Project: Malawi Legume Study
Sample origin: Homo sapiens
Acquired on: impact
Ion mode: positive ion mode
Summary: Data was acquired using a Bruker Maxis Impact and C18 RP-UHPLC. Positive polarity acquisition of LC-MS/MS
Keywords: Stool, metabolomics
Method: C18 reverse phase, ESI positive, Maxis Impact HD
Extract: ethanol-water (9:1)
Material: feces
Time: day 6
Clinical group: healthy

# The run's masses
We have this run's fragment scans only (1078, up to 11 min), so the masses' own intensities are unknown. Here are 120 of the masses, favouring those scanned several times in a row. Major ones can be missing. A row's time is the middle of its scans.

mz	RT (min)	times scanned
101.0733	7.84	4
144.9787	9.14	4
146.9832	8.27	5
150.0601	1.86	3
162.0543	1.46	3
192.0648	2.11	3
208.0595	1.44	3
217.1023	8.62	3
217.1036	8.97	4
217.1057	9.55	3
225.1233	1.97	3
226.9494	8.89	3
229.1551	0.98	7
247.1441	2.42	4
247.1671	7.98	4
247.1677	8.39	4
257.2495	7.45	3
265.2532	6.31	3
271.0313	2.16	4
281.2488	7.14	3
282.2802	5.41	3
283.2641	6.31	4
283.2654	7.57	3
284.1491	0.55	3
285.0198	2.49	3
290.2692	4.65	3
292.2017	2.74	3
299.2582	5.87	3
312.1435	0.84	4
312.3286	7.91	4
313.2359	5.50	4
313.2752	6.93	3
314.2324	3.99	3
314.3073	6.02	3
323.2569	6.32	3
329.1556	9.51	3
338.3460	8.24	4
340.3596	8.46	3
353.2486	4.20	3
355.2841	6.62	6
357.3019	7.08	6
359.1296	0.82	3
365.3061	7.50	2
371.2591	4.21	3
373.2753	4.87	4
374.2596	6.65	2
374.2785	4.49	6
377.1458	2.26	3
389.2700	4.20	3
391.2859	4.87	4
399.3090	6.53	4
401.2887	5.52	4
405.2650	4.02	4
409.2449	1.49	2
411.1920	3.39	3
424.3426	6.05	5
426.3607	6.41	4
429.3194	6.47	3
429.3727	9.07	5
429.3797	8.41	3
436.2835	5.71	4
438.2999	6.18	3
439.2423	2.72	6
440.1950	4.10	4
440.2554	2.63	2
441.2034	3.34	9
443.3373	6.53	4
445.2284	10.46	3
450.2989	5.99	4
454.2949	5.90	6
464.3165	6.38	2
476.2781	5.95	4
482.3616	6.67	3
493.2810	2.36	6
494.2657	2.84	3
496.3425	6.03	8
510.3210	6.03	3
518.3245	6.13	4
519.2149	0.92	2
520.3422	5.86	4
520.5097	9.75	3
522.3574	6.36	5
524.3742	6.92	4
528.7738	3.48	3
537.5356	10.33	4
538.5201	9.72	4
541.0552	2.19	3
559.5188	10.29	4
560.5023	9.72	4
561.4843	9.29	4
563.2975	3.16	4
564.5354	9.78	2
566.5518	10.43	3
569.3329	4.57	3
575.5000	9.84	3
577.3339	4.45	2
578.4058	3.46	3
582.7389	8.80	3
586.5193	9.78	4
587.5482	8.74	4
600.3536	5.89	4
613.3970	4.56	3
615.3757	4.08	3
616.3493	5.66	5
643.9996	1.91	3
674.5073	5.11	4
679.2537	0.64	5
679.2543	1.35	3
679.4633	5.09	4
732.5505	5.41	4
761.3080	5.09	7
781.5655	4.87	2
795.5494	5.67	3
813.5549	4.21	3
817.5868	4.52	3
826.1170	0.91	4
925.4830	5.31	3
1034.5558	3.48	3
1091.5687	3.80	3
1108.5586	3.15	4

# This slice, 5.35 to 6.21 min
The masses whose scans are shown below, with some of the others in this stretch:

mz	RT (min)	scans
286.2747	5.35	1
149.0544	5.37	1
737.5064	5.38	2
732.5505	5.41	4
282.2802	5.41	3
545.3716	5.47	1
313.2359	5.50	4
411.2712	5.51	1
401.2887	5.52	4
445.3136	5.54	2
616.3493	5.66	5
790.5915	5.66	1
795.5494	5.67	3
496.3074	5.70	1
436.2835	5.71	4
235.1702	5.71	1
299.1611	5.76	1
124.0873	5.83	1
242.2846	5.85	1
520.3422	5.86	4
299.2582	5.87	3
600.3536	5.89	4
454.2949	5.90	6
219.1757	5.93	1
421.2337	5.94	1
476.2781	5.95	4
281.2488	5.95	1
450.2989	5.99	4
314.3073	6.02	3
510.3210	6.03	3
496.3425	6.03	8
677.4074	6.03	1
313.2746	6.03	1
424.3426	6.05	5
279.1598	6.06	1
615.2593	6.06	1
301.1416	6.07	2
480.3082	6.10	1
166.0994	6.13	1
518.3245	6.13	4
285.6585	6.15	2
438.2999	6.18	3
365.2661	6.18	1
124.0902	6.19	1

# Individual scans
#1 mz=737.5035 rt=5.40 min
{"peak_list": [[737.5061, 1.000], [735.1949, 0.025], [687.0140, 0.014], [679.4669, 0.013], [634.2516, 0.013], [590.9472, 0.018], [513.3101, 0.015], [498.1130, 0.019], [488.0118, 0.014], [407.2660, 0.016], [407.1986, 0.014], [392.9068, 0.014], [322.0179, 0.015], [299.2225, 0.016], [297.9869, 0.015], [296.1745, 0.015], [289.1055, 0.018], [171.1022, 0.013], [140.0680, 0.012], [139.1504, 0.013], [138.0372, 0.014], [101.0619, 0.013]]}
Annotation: Ion formula probably C36H74NaO13+. This ion alone may not settle the call.

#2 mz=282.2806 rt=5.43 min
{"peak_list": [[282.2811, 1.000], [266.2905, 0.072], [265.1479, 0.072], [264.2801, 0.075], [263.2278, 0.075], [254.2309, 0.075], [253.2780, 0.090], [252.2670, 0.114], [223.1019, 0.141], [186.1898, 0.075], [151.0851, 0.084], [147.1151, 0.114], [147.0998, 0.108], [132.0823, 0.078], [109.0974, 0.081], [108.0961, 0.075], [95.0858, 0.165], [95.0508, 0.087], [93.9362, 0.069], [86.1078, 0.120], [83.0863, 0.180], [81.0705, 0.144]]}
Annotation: Ion C18H36NO+, likely [M+H]+ of C18H35NO; structure open.

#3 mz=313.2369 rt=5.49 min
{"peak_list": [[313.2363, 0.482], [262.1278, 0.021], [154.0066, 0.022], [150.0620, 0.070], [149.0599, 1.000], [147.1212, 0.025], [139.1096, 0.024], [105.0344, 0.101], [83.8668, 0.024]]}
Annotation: Ion C18H33O4+, likely [M+H]+ of C18H32O4; structure open. A better scan would help confirm this. (p = 0.71).
Assigned peaks:
  m/z 313.2363 C18H33O4+ (precursor)
  m/z 149.0599 C9H9O2+
  m/z 105.0344 C7H5O+

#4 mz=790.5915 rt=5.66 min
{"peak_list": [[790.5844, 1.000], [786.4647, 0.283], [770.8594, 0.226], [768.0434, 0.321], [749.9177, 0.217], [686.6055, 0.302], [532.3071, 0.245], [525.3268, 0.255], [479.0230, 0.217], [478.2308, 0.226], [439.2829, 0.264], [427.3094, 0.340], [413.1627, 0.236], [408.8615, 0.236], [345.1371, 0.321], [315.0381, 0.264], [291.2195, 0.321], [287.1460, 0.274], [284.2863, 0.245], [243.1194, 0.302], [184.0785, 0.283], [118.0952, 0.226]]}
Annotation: Ion formula probably C39H84NO14+. This ion alone may not settle the call. Some main peaks are unassigned, so the spectrum may be mixed.

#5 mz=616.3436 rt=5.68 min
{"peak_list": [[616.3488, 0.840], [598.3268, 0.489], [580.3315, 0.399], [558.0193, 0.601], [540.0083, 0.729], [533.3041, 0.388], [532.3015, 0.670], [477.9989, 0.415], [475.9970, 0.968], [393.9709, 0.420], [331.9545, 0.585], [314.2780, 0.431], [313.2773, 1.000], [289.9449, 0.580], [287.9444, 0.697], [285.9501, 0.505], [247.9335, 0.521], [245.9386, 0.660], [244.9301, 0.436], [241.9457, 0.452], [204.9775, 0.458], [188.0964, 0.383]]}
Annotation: Ion formula probably C27H55NO12P+. A better scan would help confirm this.

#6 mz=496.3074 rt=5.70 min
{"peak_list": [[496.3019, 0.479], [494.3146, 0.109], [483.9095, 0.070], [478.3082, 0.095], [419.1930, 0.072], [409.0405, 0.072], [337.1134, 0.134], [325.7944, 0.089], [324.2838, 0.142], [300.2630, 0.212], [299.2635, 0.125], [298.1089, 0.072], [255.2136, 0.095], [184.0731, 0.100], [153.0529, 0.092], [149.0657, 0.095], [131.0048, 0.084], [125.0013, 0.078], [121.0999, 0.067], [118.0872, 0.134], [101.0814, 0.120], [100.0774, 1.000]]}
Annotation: Ion formula probably C23H47NO8P+.

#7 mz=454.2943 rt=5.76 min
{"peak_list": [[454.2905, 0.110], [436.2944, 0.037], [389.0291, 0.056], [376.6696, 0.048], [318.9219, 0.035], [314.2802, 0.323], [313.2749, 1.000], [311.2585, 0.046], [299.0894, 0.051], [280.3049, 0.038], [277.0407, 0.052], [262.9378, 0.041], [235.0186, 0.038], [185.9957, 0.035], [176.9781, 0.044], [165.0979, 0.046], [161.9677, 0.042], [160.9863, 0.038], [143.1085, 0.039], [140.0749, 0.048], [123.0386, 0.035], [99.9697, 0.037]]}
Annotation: [M+H]+ of LPE 16:0, C21H44NO7P (rule-based lipid annotation).
Assigned peaks:
  m/z 454.2905 C21H45NO7P+ (precursor)
  m/z 313.2749 C19H37O3+
  m/z 311.2585 C19H35O3+

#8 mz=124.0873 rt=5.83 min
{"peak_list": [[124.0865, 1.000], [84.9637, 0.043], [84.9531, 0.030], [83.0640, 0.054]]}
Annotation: Ion formula probably C6H10N3+.

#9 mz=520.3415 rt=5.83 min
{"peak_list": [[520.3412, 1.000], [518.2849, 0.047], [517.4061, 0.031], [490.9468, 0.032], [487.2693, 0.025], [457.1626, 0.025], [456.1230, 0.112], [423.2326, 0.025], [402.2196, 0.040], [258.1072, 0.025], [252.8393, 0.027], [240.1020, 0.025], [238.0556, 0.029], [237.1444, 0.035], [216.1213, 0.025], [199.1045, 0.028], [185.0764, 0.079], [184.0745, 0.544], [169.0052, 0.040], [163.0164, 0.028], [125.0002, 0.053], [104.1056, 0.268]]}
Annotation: A weak lead: LPC 18:2, C26H50NO7P, [M+H]+. (p = 0.57).
Assigned peaks:
  m/z 520.3412 C26H51NO7P+ (precursor)
  m/z 240.1020 C15H14NO2+
  m/z 184.0745 C5H15NO4P+
  m/z 169.0052 C7H6O3P+
  m/z 163.0164 C5H8O4P+
  m/z 125.0002 C2H6O4P+

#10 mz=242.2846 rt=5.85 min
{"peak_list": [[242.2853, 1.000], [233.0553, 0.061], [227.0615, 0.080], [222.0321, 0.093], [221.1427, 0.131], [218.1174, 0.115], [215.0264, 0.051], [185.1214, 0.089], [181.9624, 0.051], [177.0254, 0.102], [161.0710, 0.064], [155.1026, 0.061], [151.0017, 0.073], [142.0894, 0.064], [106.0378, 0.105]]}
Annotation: Ion formula C16H36N+; adduct and structure open. A better scan would help confirm this.

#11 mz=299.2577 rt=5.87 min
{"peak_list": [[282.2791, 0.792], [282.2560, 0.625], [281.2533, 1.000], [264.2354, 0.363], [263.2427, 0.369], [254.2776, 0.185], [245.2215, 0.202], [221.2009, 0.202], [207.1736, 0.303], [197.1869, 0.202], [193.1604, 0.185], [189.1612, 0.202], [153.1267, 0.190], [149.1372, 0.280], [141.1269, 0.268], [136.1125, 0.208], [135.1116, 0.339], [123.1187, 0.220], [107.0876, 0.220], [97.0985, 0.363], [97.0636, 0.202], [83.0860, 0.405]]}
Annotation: Ion formula C18H35O3+; adduct and structure open. A better scan would help confirm this. Some main peaks are unassigned, so the spectrum may be mixed.

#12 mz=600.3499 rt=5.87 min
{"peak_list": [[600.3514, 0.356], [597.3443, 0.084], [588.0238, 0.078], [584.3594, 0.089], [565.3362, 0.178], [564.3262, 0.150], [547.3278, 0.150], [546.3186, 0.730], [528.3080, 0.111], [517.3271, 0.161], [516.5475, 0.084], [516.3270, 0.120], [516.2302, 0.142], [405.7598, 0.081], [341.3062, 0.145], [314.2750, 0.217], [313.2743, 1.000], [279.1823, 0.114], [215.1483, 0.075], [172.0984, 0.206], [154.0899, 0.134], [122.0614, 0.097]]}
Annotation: Mass differences fit 2 H2O to 564.3262, 3 H2O to 546.3186. Small ions: 122.0614 C7H8NO+. No formula scored well. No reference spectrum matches.

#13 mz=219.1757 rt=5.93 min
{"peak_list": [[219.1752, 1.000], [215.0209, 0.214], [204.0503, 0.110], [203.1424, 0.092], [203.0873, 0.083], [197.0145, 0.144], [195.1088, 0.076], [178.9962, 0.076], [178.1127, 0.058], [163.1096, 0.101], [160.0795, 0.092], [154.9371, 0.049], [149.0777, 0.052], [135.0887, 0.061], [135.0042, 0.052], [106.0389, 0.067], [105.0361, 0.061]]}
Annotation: Ion formula probably C15H23O+. A better scan would help confirm this.

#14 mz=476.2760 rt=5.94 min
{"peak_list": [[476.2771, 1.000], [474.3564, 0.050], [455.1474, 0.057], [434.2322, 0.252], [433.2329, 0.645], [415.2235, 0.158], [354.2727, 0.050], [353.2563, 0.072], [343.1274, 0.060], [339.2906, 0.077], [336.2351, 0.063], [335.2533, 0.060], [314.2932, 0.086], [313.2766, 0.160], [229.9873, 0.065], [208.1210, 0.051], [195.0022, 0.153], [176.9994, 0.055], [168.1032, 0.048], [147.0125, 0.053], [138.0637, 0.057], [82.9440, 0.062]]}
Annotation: Comes out with scan 7, and the two masses fit one molecule, C21H44NO7P, as [M+H]+ there and [M+Na]+ here. A weak lead: LPE 16:0, C21H44NO7P, [M+Na]+. A better scan would help confirm this. (p = 0.59).
Assigned peaks:
  m/z 476.2771 C21H44NNaO7P+ (precursor)
  m/z 433.2329 C19H39NaO7P+ loss of C2H5N
  m/z 415.2235 C19H37NaO6P+ loss of C2H7NO
  m/z 313.2766 C19H37O3+
  m/z 195.0022 C3H9NaO6P+
  m/z 168.1032 C9H14NO2+

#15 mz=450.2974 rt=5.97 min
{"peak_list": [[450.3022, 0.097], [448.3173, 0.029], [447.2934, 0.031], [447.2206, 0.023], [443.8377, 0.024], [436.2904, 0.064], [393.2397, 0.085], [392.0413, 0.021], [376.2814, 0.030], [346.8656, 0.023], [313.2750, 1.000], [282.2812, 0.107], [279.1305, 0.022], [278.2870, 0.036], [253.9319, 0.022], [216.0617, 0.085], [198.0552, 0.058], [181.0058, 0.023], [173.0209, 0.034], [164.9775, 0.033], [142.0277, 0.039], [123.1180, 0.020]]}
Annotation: A weak lead: LPE O-17:2, C22H44NO6P, [M+H]+. A better scan would help confirm this. (p = 0.65).
Assigned peaks:
  m/z 450.3022 C22H45NO6P+ (precursor)
  m/z 393.2397 C19H38O6P+ loss of C3H7N
  m/z 313.2750 C19H37O3+
  m/z 282.2812 C18H36NO+

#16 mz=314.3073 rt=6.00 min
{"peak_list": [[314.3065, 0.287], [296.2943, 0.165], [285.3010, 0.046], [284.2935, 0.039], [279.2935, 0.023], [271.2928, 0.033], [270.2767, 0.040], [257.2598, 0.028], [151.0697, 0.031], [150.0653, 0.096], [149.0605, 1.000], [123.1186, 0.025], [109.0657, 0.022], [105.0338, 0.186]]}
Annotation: Ion C19H40NO2+, likely [M+H]+ of C19H39NO2; structure open.

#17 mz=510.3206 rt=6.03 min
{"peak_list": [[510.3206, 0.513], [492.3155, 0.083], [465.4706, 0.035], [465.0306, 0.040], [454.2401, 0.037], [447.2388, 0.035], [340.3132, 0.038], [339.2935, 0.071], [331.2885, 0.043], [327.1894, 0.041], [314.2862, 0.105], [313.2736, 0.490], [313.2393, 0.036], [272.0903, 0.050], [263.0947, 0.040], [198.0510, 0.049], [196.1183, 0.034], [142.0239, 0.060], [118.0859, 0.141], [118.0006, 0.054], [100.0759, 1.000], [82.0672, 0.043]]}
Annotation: Ion formula probably C24H49NO8P+. (p = 0.58).
Assigned peaks:
  m/z 510.3206 C24H49NO8P+ (precursor)
  m/z 314.2862 C22H36N+
  m/z 313.2736 C19H37O3+
  m/z 118.0859 C5H12NO2+
  m/z 100.0759 C5H10NO+
Possible structures for C24H48NO8P [M+H]+ (probability):
  CCCCCCCCCCCCCCCC(=O)OCC(O)COP(=O)(O)OCCNC(=O)CC: 0.39
  other: 0.61

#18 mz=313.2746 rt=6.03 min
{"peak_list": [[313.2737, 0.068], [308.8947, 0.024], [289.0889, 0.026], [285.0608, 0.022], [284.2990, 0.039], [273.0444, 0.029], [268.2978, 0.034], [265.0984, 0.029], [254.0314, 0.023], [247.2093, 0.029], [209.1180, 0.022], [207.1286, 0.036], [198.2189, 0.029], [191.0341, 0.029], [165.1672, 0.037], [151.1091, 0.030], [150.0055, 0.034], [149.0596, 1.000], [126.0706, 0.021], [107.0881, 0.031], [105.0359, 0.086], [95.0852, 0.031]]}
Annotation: Ion formula probably C19H37O3+. A better scan would help confirm this.

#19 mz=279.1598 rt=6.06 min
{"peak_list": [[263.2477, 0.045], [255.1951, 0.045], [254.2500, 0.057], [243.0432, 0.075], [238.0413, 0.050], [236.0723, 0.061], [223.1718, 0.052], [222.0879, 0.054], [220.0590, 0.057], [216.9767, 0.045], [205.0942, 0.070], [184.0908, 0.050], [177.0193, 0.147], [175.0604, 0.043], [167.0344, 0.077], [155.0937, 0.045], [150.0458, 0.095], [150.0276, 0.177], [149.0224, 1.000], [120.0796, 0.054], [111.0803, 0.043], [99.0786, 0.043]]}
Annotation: Ion C16H23O4+, likely [M+H]+ of C16H22O4; structure open. (p = 0.90). Likely class: Benzene and substituted derivatives.
Assigned peaks:
  m/z 167.0344 C8H7O4+
  m/z 149.0224 C8H5O3+
  m/z 111.0803 C7H11O+

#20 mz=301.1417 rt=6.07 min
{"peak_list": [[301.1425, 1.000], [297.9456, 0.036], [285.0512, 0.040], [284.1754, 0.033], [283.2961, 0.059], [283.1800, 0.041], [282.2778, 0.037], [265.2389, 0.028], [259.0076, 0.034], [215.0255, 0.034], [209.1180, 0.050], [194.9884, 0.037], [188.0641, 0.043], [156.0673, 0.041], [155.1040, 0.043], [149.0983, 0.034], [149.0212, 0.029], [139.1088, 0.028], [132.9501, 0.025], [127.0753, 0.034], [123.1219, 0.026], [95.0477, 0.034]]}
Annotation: Comes out with scan 19, and the two masses fit one molecule, C16H22O4, as [M+H]+ there and [M+Na]+ here. The ion is then C16H22NaO4+.

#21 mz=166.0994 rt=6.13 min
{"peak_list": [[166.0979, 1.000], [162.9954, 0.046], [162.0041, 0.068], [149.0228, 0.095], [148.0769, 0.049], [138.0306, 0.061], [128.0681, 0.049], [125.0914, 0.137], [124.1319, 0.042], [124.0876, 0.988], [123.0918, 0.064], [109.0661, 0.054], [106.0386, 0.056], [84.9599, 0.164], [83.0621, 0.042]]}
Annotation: Mass differences fit C2H2O to 124.0876. Small ions: 123.0918 C7H11N2+, 109.0661 C7H9O+. No formula scored well. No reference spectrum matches.

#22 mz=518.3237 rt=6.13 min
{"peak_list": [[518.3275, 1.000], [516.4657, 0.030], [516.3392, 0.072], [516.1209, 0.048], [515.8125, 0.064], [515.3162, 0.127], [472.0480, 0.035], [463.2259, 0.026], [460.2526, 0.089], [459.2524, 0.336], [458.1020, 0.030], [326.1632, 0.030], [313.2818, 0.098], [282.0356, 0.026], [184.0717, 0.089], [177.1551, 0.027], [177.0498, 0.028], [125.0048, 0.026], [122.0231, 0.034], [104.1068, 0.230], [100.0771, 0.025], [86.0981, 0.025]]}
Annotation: Small ions: 104.1068 C5H14NO+, 100.0771 C5H10NO+. Commonly read as 104.1068 (choline), though other structures fit. No formula scored well. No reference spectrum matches.

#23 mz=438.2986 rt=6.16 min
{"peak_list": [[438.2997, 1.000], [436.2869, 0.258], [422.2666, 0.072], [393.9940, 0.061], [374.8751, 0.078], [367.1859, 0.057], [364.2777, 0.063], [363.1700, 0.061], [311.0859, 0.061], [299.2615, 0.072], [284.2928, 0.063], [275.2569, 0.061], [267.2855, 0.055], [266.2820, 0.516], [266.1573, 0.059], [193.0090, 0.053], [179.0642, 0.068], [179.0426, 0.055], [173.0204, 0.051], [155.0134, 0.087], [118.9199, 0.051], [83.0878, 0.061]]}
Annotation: Ion formula C21H45NO6P+; adduct and structure open. A better scan would help confirm this.

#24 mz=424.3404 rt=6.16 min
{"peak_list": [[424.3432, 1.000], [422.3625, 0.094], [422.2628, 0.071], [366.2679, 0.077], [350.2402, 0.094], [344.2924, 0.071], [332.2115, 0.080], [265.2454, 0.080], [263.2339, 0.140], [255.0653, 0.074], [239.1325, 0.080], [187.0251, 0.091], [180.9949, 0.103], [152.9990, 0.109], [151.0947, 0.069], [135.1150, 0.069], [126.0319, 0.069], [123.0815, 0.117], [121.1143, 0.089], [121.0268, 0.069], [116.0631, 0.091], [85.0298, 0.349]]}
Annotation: Small ions: 123.0815 C8H11O+, 85.0298 C4H5O2+. No formula scored well. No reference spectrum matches.

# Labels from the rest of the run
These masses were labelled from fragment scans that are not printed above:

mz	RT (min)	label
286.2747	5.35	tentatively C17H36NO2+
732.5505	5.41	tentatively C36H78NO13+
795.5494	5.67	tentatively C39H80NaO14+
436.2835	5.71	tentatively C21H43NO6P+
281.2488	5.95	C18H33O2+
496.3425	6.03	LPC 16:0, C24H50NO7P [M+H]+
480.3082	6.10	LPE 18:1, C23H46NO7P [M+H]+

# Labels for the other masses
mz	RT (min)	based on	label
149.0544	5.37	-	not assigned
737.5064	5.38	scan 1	tentatively C36H74NaO13+
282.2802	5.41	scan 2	probably C18H35NO [M+H]+
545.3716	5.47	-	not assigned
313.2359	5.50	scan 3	probably C18H32O4 [M+H]+
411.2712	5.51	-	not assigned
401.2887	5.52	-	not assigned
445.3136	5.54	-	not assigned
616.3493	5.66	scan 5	tentatively C27H55NO12P+
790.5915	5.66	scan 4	tentatively C39H84NO14+ (the spectrum may be mixed)
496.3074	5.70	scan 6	tentatively C23H47NO8P+
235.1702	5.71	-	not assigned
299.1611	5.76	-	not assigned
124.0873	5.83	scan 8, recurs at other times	tentatively C6H10N3+ (perhaps background, or a peak's tail)
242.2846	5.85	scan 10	probably C16H36N+
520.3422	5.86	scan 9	tentatively LPC 18:2, C26H50NO7P [M+H]+
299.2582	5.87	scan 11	probably C18H35O3+ (the spectrum may be mixed)
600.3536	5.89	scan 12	not assigned
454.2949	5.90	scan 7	LPE 16:0, C21H44NO7P [M+H]+
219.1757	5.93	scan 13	tentatively C15H23O+
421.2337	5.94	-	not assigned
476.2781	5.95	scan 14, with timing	probably [M+Na]+ of the molecule that gives 454.2949 (LPE 16:0)
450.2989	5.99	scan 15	tentatively LPE O-17:2, C22H44NO6P [M+H]+
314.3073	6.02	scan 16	probably C19H39NO2 [M+H]+
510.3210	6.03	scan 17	tentatively C24H49NO8P+
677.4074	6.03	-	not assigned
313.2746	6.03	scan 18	tentatively C19H37O3+
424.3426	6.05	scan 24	not assigned
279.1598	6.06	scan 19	probably C16H22O4 [M+H]+
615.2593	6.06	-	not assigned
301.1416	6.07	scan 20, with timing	probably [M+Na]+ of the molecule that gives 279.1598 (C16H22O4)
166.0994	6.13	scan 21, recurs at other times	not assigned (perhaps background, or a peak's tail)
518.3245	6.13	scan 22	not assigned
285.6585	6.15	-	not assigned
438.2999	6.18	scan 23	probably C21H45NO6P+
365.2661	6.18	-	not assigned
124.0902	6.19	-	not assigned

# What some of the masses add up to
- At 5.90 min, 2 masses probably come from one molecule, LPE 16:0 (C21H44NO7P): 454.2949 [M+H]+ and 476.2781 [M+Na]+.
- At 6.06 min, 2 masses probably come from one molecule, C16H22O4: 279.1598 [M+H]+ and 301.1416 [M+Na]+.